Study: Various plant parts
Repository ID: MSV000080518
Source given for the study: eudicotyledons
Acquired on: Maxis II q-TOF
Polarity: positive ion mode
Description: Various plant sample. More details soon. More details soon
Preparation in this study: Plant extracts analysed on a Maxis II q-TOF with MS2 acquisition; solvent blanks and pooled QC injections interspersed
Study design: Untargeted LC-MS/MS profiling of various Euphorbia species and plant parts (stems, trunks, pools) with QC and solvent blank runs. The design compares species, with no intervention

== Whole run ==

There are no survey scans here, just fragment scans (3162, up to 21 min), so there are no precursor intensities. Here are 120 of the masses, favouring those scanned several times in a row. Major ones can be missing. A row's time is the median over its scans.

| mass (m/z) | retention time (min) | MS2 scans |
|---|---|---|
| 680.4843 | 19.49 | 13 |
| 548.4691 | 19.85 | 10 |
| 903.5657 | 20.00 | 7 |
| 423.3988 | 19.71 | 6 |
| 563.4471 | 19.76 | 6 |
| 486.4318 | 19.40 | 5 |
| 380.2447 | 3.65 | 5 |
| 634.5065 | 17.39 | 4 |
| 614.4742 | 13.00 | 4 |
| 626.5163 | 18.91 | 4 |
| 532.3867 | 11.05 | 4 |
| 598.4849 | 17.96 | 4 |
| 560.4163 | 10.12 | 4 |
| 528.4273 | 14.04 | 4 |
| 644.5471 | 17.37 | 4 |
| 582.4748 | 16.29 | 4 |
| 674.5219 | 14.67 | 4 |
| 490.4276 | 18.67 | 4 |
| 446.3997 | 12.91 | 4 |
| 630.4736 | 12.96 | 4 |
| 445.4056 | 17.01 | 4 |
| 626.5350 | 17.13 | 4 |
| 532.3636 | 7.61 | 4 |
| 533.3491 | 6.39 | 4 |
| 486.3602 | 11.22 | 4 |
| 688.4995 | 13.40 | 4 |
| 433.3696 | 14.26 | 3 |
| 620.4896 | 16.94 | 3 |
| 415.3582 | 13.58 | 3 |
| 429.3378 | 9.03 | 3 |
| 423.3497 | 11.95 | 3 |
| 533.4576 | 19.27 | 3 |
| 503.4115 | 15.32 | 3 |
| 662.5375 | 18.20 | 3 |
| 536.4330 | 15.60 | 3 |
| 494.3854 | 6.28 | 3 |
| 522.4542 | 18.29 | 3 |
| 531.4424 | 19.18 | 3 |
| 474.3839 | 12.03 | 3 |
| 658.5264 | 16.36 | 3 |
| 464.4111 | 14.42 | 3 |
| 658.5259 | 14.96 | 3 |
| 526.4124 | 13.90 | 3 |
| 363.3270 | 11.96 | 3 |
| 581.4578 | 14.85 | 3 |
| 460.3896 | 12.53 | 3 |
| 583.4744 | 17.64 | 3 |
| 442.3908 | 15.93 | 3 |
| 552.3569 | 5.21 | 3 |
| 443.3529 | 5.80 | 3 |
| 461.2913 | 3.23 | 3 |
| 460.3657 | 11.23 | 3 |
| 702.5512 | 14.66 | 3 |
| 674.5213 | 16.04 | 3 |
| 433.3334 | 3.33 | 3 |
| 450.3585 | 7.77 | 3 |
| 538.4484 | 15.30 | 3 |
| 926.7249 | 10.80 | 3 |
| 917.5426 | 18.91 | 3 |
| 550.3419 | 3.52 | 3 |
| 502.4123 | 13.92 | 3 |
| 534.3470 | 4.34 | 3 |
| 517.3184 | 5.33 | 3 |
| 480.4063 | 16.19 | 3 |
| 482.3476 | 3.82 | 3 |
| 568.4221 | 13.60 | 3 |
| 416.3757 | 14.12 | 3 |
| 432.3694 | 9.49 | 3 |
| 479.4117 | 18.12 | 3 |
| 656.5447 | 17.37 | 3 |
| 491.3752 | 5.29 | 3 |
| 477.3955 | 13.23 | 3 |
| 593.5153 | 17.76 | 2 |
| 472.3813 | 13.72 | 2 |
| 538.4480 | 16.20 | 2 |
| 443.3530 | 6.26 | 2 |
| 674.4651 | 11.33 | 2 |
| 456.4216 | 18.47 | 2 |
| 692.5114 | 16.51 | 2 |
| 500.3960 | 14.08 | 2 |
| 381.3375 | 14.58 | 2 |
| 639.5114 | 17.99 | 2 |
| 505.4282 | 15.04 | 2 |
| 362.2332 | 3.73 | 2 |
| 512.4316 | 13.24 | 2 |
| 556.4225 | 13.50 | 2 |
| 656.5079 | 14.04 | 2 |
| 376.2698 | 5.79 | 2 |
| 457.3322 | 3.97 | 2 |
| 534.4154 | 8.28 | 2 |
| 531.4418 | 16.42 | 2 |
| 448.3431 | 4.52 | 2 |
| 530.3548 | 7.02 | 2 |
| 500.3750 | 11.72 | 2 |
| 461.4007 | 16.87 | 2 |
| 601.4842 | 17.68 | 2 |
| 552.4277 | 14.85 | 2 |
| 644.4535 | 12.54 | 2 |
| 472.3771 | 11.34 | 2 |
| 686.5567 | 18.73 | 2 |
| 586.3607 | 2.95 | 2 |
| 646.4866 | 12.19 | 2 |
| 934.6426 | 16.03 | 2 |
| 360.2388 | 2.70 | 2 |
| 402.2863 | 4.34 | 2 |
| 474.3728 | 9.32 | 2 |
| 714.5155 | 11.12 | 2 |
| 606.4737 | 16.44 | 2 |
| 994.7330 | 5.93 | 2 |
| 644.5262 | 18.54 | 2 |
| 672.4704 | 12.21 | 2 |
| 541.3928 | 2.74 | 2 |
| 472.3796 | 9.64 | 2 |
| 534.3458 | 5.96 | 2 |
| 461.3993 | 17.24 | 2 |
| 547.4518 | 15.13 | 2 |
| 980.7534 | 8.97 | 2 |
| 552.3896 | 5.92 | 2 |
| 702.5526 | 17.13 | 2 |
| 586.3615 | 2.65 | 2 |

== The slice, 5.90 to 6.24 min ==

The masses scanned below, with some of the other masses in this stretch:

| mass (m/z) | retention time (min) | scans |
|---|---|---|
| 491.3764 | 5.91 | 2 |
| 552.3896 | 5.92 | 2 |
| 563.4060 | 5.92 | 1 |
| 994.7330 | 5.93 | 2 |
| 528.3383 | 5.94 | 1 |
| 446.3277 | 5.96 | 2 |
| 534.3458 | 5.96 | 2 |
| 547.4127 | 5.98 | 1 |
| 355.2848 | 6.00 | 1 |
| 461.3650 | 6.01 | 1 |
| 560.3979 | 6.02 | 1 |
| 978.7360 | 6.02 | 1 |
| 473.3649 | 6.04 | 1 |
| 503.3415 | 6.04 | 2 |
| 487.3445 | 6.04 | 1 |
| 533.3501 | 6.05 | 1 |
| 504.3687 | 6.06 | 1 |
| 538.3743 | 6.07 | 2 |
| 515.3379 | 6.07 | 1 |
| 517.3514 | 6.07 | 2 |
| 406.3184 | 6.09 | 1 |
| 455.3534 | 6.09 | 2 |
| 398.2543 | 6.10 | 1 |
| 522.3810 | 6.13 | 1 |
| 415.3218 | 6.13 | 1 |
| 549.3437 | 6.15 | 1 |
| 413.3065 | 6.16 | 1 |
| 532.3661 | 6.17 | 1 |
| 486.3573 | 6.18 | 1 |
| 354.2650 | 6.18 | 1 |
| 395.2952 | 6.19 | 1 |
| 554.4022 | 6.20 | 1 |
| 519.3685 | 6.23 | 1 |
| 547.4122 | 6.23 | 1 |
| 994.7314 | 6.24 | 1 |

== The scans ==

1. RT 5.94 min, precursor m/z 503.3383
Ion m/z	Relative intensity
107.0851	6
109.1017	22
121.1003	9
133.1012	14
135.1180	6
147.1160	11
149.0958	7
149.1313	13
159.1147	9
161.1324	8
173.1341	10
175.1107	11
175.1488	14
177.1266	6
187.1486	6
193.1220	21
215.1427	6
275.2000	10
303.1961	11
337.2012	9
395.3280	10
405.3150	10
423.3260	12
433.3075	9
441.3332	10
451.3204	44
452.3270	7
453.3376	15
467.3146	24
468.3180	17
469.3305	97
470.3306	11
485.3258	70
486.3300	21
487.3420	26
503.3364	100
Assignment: Ion formula C30H47O6+; adduct and structure open.

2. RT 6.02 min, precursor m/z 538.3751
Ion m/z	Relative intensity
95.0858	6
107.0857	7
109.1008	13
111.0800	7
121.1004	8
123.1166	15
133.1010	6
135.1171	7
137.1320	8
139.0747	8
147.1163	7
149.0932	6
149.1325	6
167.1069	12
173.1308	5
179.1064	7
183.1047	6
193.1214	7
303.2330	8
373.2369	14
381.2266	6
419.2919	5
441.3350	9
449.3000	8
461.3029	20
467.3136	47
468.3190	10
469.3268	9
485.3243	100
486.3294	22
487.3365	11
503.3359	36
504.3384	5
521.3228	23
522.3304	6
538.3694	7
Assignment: Small ions: 107.0857 C8H11+, 95.0858 C7H11+.

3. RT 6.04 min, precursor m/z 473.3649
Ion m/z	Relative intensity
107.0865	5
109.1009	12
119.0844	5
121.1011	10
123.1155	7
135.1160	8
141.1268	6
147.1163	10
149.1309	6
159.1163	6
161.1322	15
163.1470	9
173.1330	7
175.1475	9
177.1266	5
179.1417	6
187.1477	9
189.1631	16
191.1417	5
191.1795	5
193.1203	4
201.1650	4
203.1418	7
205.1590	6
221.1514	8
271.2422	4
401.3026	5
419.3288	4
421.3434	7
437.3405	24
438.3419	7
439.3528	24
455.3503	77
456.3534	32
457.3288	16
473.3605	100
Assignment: Small ions: 173.1330 C13H17+, 109.1009 C8H13+, 107.0865 C8H11+.

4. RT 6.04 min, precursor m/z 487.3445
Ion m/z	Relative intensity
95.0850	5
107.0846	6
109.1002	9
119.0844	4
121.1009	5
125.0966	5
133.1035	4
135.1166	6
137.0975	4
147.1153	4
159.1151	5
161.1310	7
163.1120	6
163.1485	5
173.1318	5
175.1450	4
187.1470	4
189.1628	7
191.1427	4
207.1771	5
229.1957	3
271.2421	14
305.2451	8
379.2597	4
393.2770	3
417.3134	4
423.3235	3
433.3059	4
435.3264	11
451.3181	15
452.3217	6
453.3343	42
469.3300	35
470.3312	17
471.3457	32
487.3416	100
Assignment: Ion formula C30H47O5+; adduct and structure open. A better scan would help confirm this.

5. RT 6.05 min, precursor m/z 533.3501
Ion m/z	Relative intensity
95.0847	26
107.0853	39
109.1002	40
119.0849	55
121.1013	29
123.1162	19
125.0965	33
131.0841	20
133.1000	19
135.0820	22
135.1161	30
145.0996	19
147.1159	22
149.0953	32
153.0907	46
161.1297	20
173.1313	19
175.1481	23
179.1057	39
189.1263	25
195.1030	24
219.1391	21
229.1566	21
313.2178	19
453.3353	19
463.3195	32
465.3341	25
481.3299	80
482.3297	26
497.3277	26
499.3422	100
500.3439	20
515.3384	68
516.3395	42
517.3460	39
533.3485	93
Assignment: Ion formula C31H49O7+; adduct and structure open.

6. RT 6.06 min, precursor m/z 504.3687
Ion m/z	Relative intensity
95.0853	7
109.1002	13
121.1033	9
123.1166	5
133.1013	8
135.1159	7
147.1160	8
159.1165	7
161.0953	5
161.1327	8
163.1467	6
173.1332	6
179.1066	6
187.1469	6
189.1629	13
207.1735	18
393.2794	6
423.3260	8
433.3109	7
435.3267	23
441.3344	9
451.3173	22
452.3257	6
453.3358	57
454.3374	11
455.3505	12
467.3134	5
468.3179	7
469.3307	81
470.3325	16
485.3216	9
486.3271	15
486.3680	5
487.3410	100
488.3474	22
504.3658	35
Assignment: Best ion formula, uncertain: C30H50NO5+. Another ion of the same compound would help confirm this.

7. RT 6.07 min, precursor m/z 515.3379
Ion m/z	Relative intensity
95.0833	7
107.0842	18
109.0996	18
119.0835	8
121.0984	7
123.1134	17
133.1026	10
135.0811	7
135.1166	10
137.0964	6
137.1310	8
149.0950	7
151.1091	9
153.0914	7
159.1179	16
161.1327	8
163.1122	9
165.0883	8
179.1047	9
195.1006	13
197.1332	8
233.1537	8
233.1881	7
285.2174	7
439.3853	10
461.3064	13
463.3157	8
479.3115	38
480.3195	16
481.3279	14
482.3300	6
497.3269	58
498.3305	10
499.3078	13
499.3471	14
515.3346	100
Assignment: Neutral losses: H2O to 497.3269, 3 H2O to 461.3064.

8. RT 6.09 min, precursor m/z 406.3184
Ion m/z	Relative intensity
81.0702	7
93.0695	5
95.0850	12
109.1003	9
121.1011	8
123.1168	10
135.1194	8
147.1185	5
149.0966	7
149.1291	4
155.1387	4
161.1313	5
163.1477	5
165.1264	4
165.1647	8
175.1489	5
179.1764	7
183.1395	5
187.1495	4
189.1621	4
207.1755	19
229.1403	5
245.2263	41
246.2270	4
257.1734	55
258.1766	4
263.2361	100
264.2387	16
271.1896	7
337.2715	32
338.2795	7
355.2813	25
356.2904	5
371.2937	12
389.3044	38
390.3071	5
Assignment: Ion formula C21H44NO6+; adduct and structure open. A better scan would help confirm this.

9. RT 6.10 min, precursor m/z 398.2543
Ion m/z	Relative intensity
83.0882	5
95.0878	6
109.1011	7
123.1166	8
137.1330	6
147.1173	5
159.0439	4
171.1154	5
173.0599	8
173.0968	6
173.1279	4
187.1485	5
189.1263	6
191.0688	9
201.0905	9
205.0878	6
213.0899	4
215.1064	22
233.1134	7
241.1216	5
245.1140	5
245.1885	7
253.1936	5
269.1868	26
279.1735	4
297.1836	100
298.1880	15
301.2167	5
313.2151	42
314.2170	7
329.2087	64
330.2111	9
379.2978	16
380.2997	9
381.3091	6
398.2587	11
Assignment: Small ions: 137.1330 C10H17+, 109.1011 C8H13+.

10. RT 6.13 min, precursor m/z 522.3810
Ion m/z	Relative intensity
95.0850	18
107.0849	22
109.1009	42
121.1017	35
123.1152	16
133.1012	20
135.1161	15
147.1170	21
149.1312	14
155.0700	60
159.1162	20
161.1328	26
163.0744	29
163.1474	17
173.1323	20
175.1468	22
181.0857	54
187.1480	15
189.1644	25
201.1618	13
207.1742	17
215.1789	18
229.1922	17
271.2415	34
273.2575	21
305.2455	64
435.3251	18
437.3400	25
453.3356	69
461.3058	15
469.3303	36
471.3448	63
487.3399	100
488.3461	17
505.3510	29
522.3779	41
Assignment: Ion C30H52NO6+, likely [M+NH4]+ of C30H48O6; structure open.

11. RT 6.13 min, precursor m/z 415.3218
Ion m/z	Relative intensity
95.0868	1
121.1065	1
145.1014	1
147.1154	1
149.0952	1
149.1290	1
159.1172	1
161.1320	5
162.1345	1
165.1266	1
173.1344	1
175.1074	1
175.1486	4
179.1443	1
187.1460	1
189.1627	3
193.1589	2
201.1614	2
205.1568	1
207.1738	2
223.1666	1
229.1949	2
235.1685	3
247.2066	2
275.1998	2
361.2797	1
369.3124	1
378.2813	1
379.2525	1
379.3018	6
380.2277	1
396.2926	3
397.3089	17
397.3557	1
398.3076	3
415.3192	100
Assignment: Ion formula C27H43O3+; adduct and structure open. A better scan would help confirm this.

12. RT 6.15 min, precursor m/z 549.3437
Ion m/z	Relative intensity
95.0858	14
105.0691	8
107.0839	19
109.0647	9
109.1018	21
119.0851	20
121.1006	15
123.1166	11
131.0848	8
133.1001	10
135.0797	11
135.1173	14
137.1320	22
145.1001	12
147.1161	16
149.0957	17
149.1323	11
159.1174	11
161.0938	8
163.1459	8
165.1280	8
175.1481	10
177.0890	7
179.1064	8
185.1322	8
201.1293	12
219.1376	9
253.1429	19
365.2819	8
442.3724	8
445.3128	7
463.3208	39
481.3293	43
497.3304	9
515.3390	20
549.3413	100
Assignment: Best ion formula, uncertain: C31H49O8+.

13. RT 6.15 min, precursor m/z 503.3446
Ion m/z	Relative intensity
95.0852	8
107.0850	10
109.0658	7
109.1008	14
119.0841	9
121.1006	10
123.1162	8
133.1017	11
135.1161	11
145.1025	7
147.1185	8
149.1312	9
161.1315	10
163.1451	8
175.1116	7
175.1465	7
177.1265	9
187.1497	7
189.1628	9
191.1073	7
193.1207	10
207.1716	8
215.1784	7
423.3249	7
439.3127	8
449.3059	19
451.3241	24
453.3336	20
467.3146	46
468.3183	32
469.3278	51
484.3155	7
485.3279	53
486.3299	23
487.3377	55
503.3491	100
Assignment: Small ions: 145.1025 C11H13+, 109.0658 C7H9O+, 95.0852 C7H11+.

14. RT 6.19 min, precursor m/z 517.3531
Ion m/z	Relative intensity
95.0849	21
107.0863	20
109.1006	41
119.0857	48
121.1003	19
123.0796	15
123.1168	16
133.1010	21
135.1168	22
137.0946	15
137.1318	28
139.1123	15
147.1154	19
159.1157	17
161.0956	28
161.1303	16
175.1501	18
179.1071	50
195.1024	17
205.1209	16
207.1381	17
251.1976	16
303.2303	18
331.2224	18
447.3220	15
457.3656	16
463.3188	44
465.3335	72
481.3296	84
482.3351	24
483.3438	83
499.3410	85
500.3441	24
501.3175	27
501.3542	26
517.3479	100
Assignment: Formula candidates: C29H50NaO6+, score 0.26. Neutral losses: H2O to 499.3410. Small ions: 119.0857 C9H11+, 107.0863 C8H11+.

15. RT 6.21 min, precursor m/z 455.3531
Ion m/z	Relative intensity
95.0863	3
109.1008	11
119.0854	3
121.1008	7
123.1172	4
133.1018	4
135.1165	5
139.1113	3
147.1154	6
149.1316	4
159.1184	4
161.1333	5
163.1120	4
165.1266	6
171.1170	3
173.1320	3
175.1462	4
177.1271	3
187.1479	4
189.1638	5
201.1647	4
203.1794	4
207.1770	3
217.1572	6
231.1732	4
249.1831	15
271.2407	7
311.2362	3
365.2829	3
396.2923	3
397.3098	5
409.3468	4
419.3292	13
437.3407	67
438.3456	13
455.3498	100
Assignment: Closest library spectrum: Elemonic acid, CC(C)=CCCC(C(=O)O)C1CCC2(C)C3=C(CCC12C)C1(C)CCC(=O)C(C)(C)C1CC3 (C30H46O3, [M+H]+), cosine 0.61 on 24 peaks; too weak to name it. Small ions: 119.0854 C9H11+.

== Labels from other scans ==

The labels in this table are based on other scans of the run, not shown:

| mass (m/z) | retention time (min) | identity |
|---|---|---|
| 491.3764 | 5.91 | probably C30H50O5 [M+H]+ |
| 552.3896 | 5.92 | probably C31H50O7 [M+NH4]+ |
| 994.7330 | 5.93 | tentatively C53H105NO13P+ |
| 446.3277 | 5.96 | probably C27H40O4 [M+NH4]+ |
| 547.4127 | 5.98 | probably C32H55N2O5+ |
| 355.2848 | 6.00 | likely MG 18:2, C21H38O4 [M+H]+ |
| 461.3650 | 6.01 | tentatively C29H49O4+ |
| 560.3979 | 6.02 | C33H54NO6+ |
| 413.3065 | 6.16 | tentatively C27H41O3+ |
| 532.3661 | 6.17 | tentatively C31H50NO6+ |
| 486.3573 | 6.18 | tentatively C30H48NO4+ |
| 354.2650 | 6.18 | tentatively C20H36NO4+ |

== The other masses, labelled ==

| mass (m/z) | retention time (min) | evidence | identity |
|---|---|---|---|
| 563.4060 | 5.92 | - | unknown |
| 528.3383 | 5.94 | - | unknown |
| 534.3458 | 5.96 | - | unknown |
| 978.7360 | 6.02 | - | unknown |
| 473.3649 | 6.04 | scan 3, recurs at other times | unknown (perhaps background, or a peak's tail) |
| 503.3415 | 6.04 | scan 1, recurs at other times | probably C30H47O6+ (perhaps background, or a peak's tail) |
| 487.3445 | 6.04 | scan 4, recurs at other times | probably C30H47O5+ (perhaps background, or a peak's tail) |
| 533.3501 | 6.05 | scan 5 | probably C31H49O7+ |
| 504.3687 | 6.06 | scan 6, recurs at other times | tentatively C30H50NO5+ (perhaps background, or a peak's tail) |
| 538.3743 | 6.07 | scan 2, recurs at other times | unknown (perhaps background, or a peak's tail) |
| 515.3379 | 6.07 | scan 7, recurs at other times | unknown (perhaps background, or a peak's tail) |
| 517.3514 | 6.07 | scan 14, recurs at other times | unknown (perhaps background, or a peak's tail) |
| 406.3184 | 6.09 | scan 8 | probably C21H44NO6+ |
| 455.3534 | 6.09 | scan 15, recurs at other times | unknown (perhaps background, or a peak's tail) |
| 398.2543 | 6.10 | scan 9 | unknown |
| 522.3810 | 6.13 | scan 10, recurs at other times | probably C30H48O6 [M+NH4]+ (perhaps background, or a peak's tail) |
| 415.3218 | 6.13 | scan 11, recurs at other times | probably C27H43O3+ (perhaps background, or a peak's tail) |
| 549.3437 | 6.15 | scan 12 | tentatively C31H49O8+ |
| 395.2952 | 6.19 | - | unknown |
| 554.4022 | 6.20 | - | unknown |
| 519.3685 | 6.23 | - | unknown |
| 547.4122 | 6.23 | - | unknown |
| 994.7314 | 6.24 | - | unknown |